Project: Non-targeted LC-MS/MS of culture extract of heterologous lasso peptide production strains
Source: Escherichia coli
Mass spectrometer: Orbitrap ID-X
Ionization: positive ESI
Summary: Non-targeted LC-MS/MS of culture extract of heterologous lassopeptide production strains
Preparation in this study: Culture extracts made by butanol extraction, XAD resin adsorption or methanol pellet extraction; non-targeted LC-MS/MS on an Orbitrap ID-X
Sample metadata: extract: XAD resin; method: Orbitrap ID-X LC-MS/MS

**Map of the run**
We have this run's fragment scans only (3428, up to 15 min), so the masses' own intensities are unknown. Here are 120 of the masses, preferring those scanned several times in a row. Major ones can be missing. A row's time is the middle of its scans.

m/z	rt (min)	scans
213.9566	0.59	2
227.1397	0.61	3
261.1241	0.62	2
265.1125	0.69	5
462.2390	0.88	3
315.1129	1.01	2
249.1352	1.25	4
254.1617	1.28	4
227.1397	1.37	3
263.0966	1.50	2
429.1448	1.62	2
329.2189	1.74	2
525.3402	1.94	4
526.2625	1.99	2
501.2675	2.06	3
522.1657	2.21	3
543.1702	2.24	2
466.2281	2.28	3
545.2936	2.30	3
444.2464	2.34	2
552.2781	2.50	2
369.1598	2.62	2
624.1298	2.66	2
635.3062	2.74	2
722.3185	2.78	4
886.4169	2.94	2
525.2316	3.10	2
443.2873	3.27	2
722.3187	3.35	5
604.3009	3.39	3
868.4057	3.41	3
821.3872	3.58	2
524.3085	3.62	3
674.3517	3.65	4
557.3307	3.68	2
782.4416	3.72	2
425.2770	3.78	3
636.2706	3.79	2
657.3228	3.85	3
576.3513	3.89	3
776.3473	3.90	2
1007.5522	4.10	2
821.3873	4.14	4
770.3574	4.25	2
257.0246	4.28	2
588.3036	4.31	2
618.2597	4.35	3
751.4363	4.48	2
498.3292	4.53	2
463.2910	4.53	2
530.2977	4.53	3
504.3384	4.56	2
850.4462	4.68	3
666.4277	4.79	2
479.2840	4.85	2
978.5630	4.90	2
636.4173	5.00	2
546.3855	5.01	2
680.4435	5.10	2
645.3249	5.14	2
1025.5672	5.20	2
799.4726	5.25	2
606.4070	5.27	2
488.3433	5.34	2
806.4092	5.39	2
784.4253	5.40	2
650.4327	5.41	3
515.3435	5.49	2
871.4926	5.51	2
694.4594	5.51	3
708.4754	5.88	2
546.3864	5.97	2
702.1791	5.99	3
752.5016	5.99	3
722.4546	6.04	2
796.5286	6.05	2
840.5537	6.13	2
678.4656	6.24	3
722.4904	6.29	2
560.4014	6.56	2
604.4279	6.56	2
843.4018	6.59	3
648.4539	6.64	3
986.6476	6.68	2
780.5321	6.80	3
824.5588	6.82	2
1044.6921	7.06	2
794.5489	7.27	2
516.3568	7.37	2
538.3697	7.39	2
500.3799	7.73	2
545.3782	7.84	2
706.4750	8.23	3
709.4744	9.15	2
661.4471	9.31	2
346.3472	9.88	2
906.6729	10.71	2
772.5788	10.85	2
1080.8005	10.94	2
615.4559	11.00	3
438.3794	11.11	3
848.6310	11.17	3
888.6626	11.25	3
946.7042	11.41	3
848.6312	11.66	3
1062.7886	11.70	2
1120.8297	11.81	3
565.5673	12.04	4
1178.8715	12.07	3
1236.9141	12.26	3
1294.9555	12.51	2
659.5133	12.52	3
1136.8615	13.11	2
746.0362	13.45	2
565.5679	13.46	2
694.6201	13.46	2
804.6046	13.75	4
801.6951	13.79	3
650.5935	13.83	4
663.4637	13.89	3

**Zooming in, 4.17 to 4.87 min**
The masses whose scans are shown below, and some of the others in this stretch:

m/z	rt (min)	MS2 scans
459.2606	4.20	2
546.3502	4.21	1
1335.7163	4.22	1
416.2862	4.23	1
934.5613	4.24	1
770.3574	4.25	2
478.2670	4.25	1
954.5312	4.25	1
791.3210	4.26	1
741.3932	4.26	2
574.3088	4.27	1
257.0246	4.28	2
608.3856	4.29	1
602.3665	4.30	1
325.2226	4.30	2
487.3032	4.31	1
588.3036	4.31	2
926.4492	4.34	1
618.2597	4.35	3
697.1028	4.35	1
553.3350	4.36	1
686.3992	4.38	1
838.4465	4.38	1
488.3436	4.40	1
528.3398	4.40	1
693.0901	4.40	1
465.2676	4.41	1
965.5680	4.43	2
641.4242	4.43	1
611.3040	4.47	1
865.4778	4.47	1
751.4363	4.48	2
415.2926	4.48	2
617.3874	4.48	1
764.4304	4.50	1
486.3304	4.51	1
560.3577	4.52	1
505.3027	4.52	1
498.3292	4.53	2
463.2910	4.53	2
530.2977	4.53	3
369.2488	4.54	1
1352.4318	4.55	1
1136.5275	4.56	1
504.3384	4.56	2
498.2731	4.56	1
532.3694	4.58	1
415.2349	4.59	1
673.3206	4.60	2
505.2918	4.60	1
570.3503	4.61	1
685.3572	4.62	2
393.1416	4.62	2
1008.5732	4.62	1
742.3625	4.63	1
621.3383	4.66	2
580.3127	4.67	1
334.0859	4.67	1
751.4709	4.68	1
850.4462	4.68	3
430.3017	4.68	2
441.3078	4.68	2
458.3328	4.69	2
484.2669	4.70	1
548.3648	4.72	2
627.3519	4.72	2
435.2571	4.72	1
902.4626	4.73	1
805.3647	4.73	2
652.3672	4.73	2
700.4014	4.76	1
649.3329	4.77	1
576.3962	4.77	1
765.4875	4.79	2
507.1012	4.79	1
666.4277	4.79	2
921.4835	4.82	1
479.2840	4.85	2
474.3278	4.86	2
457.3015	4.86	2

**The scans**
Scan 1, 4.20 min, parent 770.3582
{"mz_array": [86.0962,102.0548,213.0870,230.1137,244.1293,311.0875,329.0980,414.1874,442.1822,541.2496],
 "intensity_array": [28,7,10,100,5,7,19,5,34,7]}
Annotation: Likely formula C33H51N7O14 ([M+H]+, ion C33H52N7O14+). (p = 0.76). Class: Carboxylic acids and derivatives.
Peak formulas, by exact mass:
  86.0962 = C5H12N+
  102.0548 = C4H8NO2+
  213.0870 = C9H13N2O4+
  230.1137 = C9H16N3O4+
  244.1293 = C10H18N3O4+
  311.0875 = C13H15N2O7+
  329.0980 = C13H17N2O8+

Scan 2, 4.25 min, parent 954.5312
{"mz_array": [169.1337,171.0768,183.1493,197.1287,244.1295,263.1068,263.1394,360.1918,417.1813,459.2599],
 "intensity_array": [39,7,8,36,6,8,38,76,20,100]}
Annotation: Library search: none. No confident formula. Fragments with one fitting formula: 171.0768 C7H11N2O3+, 169.1337 C9H17N2O+.

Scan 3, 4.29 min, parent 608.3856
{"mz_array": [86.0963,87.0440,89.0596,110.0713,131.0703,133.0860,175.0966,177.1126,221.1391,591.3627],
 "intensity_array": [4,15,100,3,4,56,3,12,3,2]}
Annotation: Formula C26H54O14, ion [M+NH4]+. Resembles HO-PEG13-OH (OCCOCCOCCOCCOCCOCCOCCOCCOCCOCCOCCOCCOCCO) but not peak for peak; possibly an isomer.
Peak formulas, by exact mass:
  87.0440 = C4H7O2+
  89.0596 = C4H9O2+
  177.1126 = C8H17O4+
  221.1391 = C10H21O5+

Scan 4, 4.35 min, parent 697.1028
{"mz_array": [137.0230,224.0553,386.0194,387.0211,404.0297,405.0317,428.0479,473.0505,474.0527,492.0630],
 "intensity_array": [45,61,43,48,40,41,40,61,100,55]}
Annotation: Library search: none. No confident formula.

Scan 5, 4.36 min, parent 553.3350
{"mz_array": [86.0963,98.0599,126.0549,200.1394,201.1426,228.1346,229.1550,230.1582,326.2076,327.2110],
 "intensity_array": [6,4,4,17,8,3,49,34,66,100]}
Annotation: Tentatively CCC(C)C(NC(=O)C(N)CC(N)=O)C(=O)N1CCCC1C(=O)N1CCCC1C(=O)NC(CC(C)C)C(=O)O or a related isomer (C26H44N6O7, [M+H]+). (p = 0.53). Class: Polypeptides.
Peak formulas, by exact mass:
  86.0963 = C5H12N+
  98.0599 = C5H8NO+
  200.1394 = C9H18N3O2+
  229.1550 = C11H21N2O3+
  326.2076 = C16H28N3O4+

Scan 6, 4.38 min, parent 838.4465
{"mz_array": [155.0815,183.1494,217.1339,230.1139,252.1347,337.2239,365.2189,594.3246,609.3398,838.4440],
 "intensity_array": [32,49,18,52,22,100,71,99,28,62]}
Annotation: Tentatively CCC(C)C(NC(=O)C1CCCN1C(=O)CNC(=O)C1CCCN1C(=O)C(Cc1ccccc1)NC(=O)C1CCCN1)C(=O)N1CCCC1C(=O)NC(CC(N)=O)C(=O)O or a related isomer (C41H59N9O10, [M+H]+). (p = 0.50). Class: Peptidomimetics.
Peak formulas, by exact mass:
  155.0815 = C7H11N2O2+
  183.1494 = C10H19N2O+
  217.1339 = C13H17N2O+
  230.1139 = C9H16N3O4+
  252.1347 = C12H18N3O3+
  337.2239 = C17H29N4O3+
  594.3246 = C27H44N7O8+
  838.4440 = precursor

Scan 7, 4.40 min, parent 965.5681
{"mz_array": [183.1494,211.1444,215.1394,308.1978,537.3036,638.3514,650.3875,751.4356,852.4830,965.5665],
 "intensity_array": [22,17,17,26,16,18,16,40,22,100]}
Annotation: Likely formula C45H76N10O13 ([M+H]+, ion C45H77N10O13+). (p = 0.84). Class: Polypeptides.
Peak formulas, by exact mass:
  183.1494 = C10H19N2O+
  211.1444 = C11H19N2O2+
  215.1394 = C10H19N2O3+
  308.1978 = C16H26N3O3+
  852.4830 = C39H66N9O12+ (loss of C6H11NO)
  965.5665 = precursor
Chance of each structure for C45H76N10O13 [M+H]+:
  CCC(C)C(N)C(=O)N1CCCC1C(=O)N1CCCC1C(=O)NC(CC(C)C)C(=O)NC(C(=O)NC(CCC(N)=O)C(=O)NC(C(=O)N1CCCC1C(=O)NC(C(=O)O)C(C)C)C(C)O)C(C)O, p=51%
  something else, p=49%

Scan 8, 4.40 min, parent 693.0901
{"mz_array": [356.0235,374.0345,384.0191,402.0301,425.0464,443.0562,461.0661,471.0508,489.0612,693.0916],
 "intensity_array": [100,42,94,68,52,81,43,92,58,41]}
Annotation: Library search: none. No confident formula.

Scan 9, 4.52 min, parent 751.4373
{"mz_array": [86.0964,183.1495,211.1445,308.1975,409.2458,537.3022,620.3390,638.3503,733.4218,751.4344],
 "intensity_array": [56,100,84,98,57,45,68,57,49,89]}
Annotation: Likely formula C35H58N8O10 ([M+H]+, ion C35H59N8O10+). (p = 0.95).
Peak formulas, by exact mass:
  86.0964 = C5H12N+
  183.1495 = C10H19N2O+
  211.1445 = C11H19N2O2+
  308.1975 = C16H26N3O3+
  537.3022 = C25H41N6O7+
  620.3390 = C29H46N7O8+ (loss of C6H13NO2)
  638.3503 = C29H48N7O9+ (loss of C6H11NO)
  733.4218 = C35H57N8O9+ (loss of H2O)
  751.4344 = precursor

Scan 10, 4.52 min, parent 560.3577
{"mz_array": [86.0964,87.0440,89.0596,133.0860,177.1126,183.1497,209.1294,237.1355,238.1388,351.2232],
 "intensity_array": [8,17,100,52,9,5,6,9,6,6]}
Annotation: Tentative composition C28H46N7O5+. This scan alone may not settle the call. (p = 0.68).
Peak formulas, by exact mass:
  86.0964 = C5H12N+
  87.0440 = C4H7O2+
  183.1497 = C10H19N2O+
  209.1294 = C11H17N2O2+
  237.1355 = C11H17N4O2+

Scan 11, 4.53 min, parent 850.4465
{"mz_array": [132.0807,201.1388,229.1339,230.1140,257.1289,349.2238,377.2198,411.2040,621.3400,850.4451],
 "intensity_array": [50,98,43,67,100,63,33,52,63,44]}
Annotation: Tentative composition C42H60N9O10+. (p = 0.59).
Peak formulas, by exact mass:
  132.0807 = C9H10N+
  201.1388 = C13H17N2+
  229.1339 = C14H17N2O+
  230.1140 = C9H16N3O4+
  257.1289 = C15H17N2O2+
  349.2238 = C18H29N4O3+
  850.4451 = precursor

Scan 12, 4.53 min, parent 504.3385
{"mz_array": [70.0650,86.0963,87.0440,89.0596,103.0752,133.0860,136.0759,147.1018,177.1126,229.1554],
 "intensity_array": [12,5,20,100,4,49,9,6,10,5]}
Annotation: Likely formula C22H46O11 ([M+NH4]+, ion C22H50NO11+). (p = 0.89). Class: Organooxygen compounds.
Peak formulas, by exact mass:
  87.0440 = C4H7O2+
  89.0596 = C4H9O2+
  103.0752 = C5H11O2+
  147.1018 = C7H15O3+
  177.1126 = C8H17O4+
Chance of each structure for C22H46O11 [M+NH4]+:
  CCOCCOCCOCCOCCOCCOCCOCCOCCOCCOCCO, p=59%
  OCCOCCOCCOCCOCCCCOCCOCCOCCOCCOCCO, p=3%
  something else, p=38%

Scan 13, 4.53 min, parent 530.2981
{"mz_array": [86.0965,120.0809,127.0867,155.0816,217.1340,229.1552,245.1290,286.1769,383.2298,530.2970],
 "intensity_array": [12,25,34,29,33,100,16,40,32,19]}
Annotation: Likely formula C27H39N5O6 ([M+H]+, ion C27H40N5O6+). (p = 0.98). Class: Polypeptides.
Peak formulas, by exact mass:
  86.0965 = C5H12N+
  120.0809 = C8H10N+
  127.0867 = C6H11N2O+
  155.0816 = C7H11N2O2+
  217.1340 = C13H17N2O+
  229.1552 = C11H21N2O3+
  245.1290 = C14H17N2O2+
  286.1769 = C13H24N3O4+
  383.2298 = C18H31N4O5+ (loss of C9H9NO)
  530.2970 = precursor

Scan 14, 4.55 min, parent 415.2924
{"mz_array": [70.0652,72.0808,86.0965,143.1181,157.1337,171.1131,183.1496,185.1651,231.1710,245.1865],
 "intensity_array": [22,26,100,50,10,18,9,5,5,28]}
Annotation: Tentatively CC(C)CC(NC(=O)C(CC(C)C)NC(=O)C(NC(=O)C(C)N)C(C)C)C(=O)O or a related isomer (C20H38N4O5, [M+H]+). (p = 0.51). Class: Polypeptides.
Peak formulas, by exact mass:
  70.0652 = C4H8N+
  72.0808 = C4H10N+
  86.0965 = C5H12N+
  143.1181 = C7H15N2O+
  157.1337 = C8H17N2O+
  171.1131 = C8H15N2O2+
  183.1496 = C10H19N2O+
  185.1651 = C10H21N2O+
  231.1710 = C11H23N2O3+ (loss of C9H16N2O2)
  245.1865 = C12H25N2O3+ (loss of C8H14N2O2)

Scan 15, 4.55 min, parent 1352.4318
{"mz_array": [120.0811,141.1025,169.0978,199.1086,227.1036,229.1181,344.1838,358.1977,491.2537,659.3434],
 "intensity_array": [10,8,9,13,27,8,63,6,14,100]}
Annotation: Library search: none. No confident formula. Fragments with one fitting formula: 169.0978 C8H13N2O2+, 141.1025 C7H13N2O+, 120.0811 C8H10N+.

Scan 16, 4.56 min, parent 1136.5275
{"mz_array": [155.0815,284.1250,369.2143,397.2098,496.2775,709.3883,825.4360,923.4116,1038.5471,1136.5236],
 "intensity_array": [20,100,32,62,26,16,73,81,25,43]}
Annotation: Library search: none. No confident formula. Precursor loses H3PO4 to 1038.5471. Fragments with one fitting formula: 155.0815 C7H11N2O2+.

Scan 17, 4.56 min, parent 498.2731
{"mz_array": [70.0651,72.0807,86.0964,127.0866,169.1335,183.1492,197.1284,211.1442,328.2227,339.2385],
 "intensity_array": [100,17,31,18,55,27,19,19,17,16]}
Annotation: Tentative composition C26H36N5O5+. Another ion of the same compound would help confirm this. (p = 0.67).
Peak formulas, by exact mass:
  70.0651 = C4H8N+
  72.0807 = C4H10N+
  86.0964 = C5H12N+
  127.0866 = C6H11N2O+
  169.1335 = C9H17N2O+
  183.1492 = C10H19N2O+
  197.1284 = C10H17N2O2+
  211.1442 = C11H19N2O2+
  328.2227 = C16H30N3O4+ (loss of C10H6N2O)
  339.2385 = C17H31N4O3+ (loss of C9H5NO2)

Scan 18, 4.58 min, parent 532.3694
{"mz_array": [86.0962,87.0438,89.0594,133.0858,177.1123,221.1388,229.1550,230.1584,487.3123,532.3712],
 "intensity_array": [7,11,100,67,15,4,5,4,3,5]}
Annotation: Likely formula C24H50O11 ([M+NH4]+, ion C24H54NO11+). (p = 0.93). Class: Organooxygen compounds.
Peak formulas, by exact mass:
  87.0438 = C4H7O2+
  89.0594 = C4H9O2+
  177.1123 = C8H17O4+
  532.3712 = precursor
Chance of each structure for C24H50O11 [M+NH4]+:
  CC(CO)OCC(C)OCC(C)OCC(C)OCCOCCOCCOCCOCCOCCO (in silico), p=8%
  CCCCOCCOCCOCCOCCOCCOCCOCCOCCOCCOCCO, p=8%
  CCC(C)OCCOCCOCCOCCOCCOCCOCCOCCOCCOCCO, p=4%
  something else, p=80%

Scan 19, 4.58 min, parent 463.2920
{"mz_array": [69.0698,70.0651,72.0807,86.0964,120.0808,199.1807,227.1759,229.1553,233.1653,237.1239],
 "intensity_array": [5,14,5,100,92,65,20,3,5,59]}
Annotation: Composition C24H39N4O5+; not identified further. (p = 1.00). Class: Polypeptides.
Peak formulas, by exact mass:
  69.0698 = C5H9+
  70.0651 = C4H8N+
  72.0807 = C4H10N+
  86.0964 = C5H12N+
  120.0808 = C8H10N+
  199.1807 = C11H23N2O+
  227.1759 = C12H23N2O2+
  233.1653 = C14H21N2O+
  237.1239 = C12H17N2O3+

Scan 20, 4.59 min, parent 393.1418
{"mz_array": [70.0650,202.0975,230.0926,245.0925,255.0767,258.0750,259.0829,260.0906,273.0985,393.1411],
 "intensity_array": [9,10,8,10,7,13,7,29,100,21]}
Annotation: Likely formula C17H20N4O7 ([M+H]+, ion C17H21N4O7+). (p = 0.97). Class: Pteridines and derivatives.
Peak formulas, by exact mass:
  70.0650 = C4H8N+
  202.0975 = C11H12N3O+ (loss of C6H9NO6)
  230.0926 = C12H12N3O2+ (loss of C5H9NO5)
  245.0925 = C13H13N2O3+ (loss of C4H8N2O4)
  255.0767 = C14H11N2O3+ (loss of C3H10N2O4)
  258.0750 = C12H10N4O3+•
  259.0829 = C12H11N4O3+ (loss of C5H10O4)
  260.0906 = C12H12N4O3+•
  273.0985 = C13H13N4O3+ (loss of C4H8O4)
  393.1411 = precursor
Chance of each structure for C17H20N4O7 [M+H]+:
  Cc1cc2nc3c(=O)[nH]c(=O)nc-3n(CC(O)C(O)C(O)CO)c2cc1CO, p=18%
  COc1cc2c(cc1C)nc1c(=O)[nH]c(=O)nc-1n2CC(O)C(O)C(O)CO, p=14%
  Cc1cc2n(CC(O)C(O)C(O)CO)c3[nH]c(=O)[nH]c(=O)c3nc-2c(=O)c1C, p=8%
  Cc1cc2c(cc1C)N(CC(O)C(O)C(O)CO)C1=NC(=O)[NH+]([O-])C(=O)C1=N2, p=5%
  something else, p=55%

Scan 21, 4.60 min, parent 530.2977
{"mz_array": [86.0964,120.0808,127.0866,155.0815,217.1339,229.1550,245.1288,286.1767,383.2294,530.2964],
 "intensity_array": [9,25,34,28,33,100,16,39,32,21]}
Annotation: Likely formula C27H39N5O6 ([M+H]+, ion C27H40N5O6+). (p = 0.98). Class: Polypeptides.
Peak formulas, by exact mass:
  86.0964 = C5H12N+
  120.0808 = C8H10N+
  127.0866 = C6H11N2O+
  155.0815 = C7H11N2O2+
  217.1339 = C13H17N2O+
  229.1550 = C11H21N2O3+
  245.1288 = C14H17N2O2+
  286.1767 = C13H24N3O4+
  383.2294 = C18H31N4O5+ (loss of C9H9NO)
  530.2964 = precursor

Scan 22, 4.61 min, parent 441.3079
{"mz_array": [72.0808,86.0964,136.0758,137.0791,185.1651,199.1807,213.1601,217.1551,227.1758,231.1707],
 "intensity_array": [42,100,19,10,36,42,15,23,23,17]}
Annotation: Likely formula C22H40N4O5 ([M+H]+, ion C22H41N4O5+). (p = 0.95).
Peak formulas, by exact mass:
  72.0808 = C4H10N+
  86.0964 = C5H12N+
  136.0758 = C8H10NO+
  185.1651 = C10H21N2O+
  199.1807 = C11H23N2O+
  213.1601 = C11H21N2O2+
  217.1551 = C10H21N2O3+
  227.1758 = C12H23N2O2+
  231.1707 = C11H23N2O3+

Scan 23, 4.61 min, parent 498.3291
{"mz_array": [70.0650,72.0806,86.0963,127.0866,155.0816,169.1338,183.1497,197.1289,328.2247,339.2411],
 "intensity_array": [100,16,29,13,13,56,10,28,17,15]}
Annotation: Likely formula C24H43N5O6 ([M+H]+, ion C24H44N5O6+). (p = 0.98). Class: Polypeptides.
Peak formulas, by exact mass:
  70.0650 = C4H8N+
  72.0806 = C4H10N+
  86.0963 = C5H12N+
  127.0866 = C6H11N2O+
  155.0816 = C7H11N2O2+
  169.1338 = C9H17N2O+
  183.1497 = C10H19N2O+
  197.1289 = C10H17N2O2+
  339.2411 = C19H33NO4+•

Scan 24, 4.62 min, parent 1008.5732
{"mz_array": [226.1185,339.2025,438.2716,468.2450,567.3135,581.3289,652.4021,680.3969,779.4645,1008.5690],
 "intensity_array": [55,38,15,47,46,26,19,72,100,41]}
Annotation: Tentatively CCC(C)C(NC(=O)C(CCC(=O)O)NC(=O)C(CC(C)C)NC(=O)C(CCC(N)=O)NC(=O)C1CCCN1C(=O)C(N)C(C)C)C(=O)NC(C(=O)N1CCCC1C(=O)NC(CC(N)=O)C(=O)O)C(C)C or a related isomer (C46H77N11O14, [M+H]+). (p = 0.51). Class: Peptidomimetics.
Peak formulas, by exact mass:
  226.1185 = C10H16N3O3+
  1008.5690 = precursor
Chance of each structure for C46H77N11O14 [M+H]+:
  CCC(C)C(NC(=O)C(CCC(=O)O)NC(=O)C(CC(C)C)NC(=O)C(CCC(N)=O)NC(=O)C1CCCN1C(=O)C(N)C(C)C)C(=O)NC(C(=O)N1CCCC1C(=O)NC(CC(N)=O)C(=O)O)C(C)C, p=18%
  something else, p=82%

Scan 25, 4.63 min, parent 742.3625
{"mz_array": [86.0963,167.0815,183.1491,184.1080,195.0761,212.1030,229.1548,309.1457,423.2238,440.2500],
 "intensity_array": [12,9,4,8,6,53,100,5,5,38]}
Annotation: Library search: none. No confident formula. Fragments with one fitting formula: 167.0815 C8H11N2O2+, 86.0963 C5H12N+.

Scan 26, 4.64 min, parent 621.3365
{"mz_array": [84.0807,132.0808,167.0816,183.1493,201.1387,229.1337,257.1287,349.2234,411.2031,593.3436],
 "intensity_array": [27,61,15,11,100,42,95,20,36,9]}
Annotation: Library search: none. No confident formula. Fragments with one fitting formula: 167.0816 C8H11N2O2+, 132.0808 C9H10N+, 84.0807 C5H10N+.

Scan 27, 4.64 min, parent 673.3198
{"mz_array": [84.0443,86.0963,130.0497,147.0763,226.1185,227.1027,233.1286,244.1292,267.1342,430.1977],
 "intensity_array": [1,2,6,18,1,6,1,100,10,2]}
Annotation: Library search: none. No confident formula. Fragments with one fitting formula: 147.0763 C5H11N2O3+, 130.0497 C5H8NO3+.

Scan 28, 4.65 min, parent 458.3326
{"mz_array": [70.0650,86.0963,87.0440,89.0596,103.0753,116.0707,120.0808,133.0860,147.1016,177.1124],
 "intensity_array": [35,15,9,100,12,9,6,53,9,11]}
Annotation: Tentative composition C21H48NO9+. (p = 0.71).
Peak formulas, by exact mass:
  87.0440 = C4H7O2+
  89.0596 = C4H9O2+
  103.0753 = C5H11O2+
  147.1016 = C7H15O3+
  177.1124 = C8H17O4+

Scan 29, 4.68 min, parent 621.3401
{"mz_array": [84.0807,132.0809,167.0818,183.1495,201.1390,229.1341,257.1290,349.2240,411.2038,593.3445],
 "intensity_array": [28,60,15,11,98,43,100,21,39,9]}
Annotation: Likely formula C33H44N6O6 ([M+H]+, ion C33H45N6O6+). (p = 0.98). Class: Carboxylic acids and derivatives.
Peak formulas, by exact mass:
  84.0807 = C5H10N+
  132.0809 = C9H10N+
  167.0818 = C8H11N2O2+
  183.1495 = C10H19N2O+
  201.1390 = C13H17N2+
  229.1341 = C14H17N2O+
  257.1290 = C15H17N2O2+
  349.2240 = C18H29N4O3+
  411.2038 = C22H27N4O4+
  593.3445 = C32H45N6O5+ (loss of CO)

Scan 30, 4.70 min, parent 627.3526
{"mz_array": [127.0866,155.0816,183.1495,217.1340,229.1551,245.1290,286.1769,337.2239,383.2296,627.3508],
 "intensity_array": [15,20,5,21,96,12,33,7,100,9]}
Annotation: Likely Isoleucine, L-prolyl-phenylalanyl-prolylglycyl-prolyl-, CCC(C)C(NC(=O)C1CCCN1C(=O)CNC(=O)C1CCCN1C(=O)C(Cc1ccccc1)NC(=O)C1CCCN1)C(=O)O or a close isomer (C32H46N6O7, [M+H]+). (p = 0.72). Class: Polypeptides.
Peak formulas, by exact mass:
  127.0866 = C6H11N2O+
  155.0816 = C7H11N2O2+
  183.1495 = C10H19N2O+
  217.1340 = C13H17N2O+
  229.1551 = C11H21N2O3+
  245.1290 = C14H17N2O2+
  286.1769 = C13H24N3O4+
  337.2239 = C17H29N4O3+
  383.2296 = C18H31N4O5+
  627.3508 = precursor

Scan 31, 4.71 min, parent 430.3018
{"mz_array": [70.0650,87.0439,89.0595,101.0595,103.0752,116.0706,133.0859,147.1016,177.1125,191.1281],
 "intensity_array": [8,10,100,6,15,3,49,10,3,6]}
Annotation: Likely formula C19H40O9 ([M+NH4]+, ion C19H44NO9+). (p = 0.97). Class: Organooxygen compounds.
Peak formulas, by exact mass:
  87.0439 = C4H7O2+
  89.0595 = C4H9O2+
  101.0595 = C5H9O2+
  103.0752 = C5H11O2+
  147.1016 = C7H15O3+
  191.1281 = C9H19O4+

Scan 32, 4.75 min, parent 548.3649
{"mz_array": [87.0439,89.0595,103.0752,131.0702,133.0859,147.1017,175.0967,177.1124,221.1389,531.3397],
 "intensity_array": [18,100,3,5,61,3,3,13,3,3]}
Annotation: Likely formula C24H50O12 ([M+NH4]+, ion C24H54NO12+). (p = 0.94). Class: Organooxygen compounds.
Peak formulas, by exact mass:
  87.0439 = C4H7O2+
  89.0595 = C4H9O2+
  131.0702 = C6H11O3+
  177.1124 = C8H17O4+
Chance of each structure for C24H50O12 [M+NH4]+:
  CCOCCOCCOCCOCCOCCOCCOCCOCCOCCOCCOCCO (in silico), p=13%
  something else, p=87%

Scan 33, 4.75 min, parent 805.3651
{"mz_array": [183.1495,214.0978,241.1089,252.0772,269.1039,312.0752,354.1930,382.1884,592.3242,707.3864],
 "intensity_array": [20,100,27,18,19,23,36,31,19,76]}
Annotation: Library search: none. No confident formula. Precursor loses H3PO4 to 707.3864.

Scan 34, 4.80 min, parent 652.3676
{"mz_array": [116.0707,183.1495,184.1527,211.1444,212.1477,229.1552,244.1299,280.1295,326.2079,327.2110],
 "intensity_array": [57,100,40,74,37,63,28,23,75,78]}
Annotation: Tentative composition C30H50N7O9+. (p = 0.57).
Peak formulas, by exact mass:
  116.0707 = C5H10NO2+
  183.1495 = C10H19N2O+
  211.1444 = C11H19N2O2+
  229.1552 = C11H21N2O3+
  327.2110 = C25H27+

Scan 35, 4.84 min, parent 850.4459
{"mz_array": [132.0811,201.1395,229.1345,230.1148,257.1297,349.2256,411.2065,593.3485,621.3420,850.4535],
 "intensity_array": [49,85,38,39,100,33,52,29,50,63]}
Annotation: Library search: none. No confident formula. Fragments with one fitting formula: 132.0811 C9H10N+.

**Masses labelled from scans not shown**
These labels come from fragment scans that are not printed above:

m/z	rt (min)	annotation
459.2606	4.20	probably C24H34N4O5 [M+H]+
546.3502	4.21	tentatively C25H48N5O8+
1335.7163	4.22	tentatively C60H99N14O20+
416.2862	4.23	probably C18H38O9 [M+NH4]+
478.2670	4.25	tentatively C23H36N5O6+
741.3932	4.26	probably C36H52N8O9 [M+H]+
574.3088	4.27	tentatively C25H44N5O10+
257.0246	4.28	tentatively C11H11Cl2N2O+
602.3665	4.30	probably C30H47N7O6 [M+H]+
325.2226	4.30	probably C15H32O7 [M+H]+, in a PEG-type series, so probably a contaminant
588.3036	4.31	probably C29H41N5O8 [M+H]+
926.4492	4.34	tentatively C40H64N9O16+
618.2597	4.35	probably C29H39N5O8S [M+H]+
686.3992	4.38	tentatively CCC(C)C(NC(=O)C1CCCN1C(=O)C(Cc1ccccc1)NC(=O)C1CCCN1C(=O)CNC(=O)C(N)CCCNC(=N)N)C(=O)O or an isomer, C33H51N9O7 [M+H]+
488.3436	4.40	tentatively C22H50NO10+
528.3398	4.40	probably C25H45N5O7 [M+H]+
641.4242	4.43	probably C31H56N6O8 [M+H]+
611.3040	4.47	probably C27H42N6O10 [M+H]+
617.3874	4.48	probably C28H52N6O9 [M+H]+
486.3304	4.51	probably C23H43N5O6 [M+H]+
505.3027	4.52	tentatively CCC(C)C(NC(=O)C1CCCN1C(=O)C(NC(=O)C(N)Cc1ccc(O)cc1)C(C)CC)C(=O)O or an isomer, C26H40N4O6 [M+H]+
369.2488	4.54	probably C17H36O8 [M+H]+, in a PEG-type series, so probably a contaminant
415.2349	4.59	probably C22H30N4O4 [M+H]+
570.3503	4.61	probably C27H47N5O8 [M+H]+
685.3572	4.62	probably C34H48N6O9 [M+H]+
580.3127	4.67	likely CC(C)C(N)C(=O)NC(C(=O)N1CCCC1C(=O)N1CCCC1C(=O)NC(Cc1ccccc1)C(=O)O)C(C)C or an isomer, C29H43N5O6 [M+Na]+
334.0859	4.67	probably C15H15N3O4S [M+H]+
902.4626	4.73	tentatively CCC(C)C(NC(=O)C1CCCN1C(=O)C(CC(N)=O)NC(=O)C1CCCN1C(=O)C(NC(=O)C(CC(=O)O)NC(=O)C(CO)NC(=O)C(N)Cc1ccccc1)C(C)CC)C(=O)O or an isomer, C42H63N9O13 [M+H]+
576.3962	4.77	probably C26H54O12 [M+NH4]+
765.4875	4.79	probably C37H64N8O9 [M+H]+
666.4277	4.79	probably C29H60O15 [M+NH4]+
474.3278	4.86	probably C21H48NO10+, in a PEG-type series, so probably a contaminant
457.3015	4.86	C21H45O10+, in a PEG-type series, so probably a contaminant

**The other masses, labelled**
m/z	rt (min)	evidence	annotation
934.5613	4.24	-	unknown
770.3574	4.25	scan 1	probably C33H51N7O14 [M+H]+
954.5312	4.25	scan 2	unknown
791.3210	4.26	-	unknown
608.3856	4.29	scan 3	tentatively HO-PEG13-OH or an isomer, C26H54O14 [M+NH4]+, usually a lab contaminant
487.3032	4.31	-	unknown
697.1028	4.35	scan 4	unknown
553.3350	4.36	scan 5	tentatively CCC(C)C(NC(=O)C(N)CC(N)=O)C(=O)N1CCCC1C(=O)N1CCCC1C(=O)NC(CC(C)C)C(=O)O or an isomer, C26H44N6O7 [M+H]+
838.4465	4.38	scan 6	tentatively CCC(C)C(NC(=O)C1CCCN1C(=O)CNC(=O)C1CCCN1C(=O)C(Cc1ccccc1)NC(=O)C1CCCN1)C(=O)N1CCCC1C(=O)NC(CC(N)=O)C(=O)O or an isomer, C41H59N9O10 [M+H]+
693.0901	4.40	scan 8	unknown
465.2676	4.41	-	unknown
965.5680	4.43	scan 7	probably C45H76N10O13 [M+H]+
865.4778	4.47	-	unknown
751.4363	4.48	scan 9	probably C35H58N8O10 [M+H]+
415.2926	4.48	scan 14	tentatively CC(C)CC(NC(=O)C(CC(C)C)NC(=O)C(NC(=O)C(C)N)C(C)C)C(=O)O or an isomer, C20H38N4O5 [M+H]+
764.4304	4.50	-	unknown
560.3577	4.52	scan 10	tentatively C28H46N7O5+
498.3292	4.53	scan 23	probably C24H43N5O6 [M+H]+
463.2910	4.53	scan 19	C24H39N4O5+
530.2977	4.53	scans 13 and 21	probably C27H39N5O6 [M+H]+
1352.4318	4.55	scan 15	unknown
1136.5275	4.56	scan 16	unknown
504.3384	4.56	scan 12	probably C22H46O11 [M+NH4]+
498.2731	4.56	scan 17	tentatively C26H36N5O5+
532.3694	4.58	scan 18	probably C24H50O11 [M+NH4]+
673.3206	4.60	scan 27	unknown
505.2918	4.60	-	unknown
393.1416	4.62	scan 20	probably C17H20N4O7 [M+H]+
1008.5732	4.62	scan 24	tentatively CCC(C)C(NC(=O)C(CCC(=O)O)NC(=O)C(CC(C)C)NC(=O)C(CCC(N)=O)NC(=O)C1CCCN1C(=O)C(N)C(C)C)C(=O)NC(C(=O)N1CCCC1C(=O)NC(CC(N)=O)C(=O)O)C(C)C or an isomer, C46H77N11O14 [M+H]+
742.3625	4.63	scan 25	unknown
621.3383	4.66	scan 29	probably C33H44N6O6 [M+H]+
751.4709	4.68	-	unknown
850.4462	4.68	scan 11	tentatively C42H60N9O10+
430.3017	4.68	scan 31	probably C19H40O9 [M+NH4]+, in a PEG-type series, so probably a contaminant
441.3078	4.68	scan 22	probably C22H40N4O5 [M+H]+
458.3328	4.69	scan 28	tentatively C21H48NO9+, in a PEG-type series, so probably a contaminant
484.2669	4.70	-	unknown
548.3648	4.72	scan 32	probably C24H50O12 [M+NH4]+
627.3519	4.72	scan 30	likely Isoleucine, L-prolyl-phenylalanyl-prolylglycyl-prolyl- or an isomer, C32H46N6O7 [M+H]+
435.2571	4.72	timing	probably [M+Na]+ of the molecule that gives 430.3017 (C19H40O9), in a PEG-type series, so probably a contaminant
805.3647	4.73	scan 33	unknown
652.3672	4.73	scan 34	tentatively C30H50N7O9+
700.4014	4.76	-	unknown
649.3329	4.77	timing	probably [M+Na]+ of the molecule that gives 627.3519 (C32H46N6O7)
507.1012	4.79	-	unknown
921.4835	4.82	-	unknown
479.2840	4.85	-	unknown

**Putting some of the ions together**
- At 4.68 min, 2 masses probably come from one molecule, C19H40O9, in a PEG-type series, so probably a contaminant: 430.3017 [M+NH4]+ and 435.2571 [M+Na]+.
- At 4.72 min, 2 masses probably come from one molecule, likely Isoleucine, L-prolyl-phenylalanyl-prolylglycyl-prolyl- or an isomer (C32H46N6O7): 627.3519 [M+H]+ and 649.3329 [M+Na]+.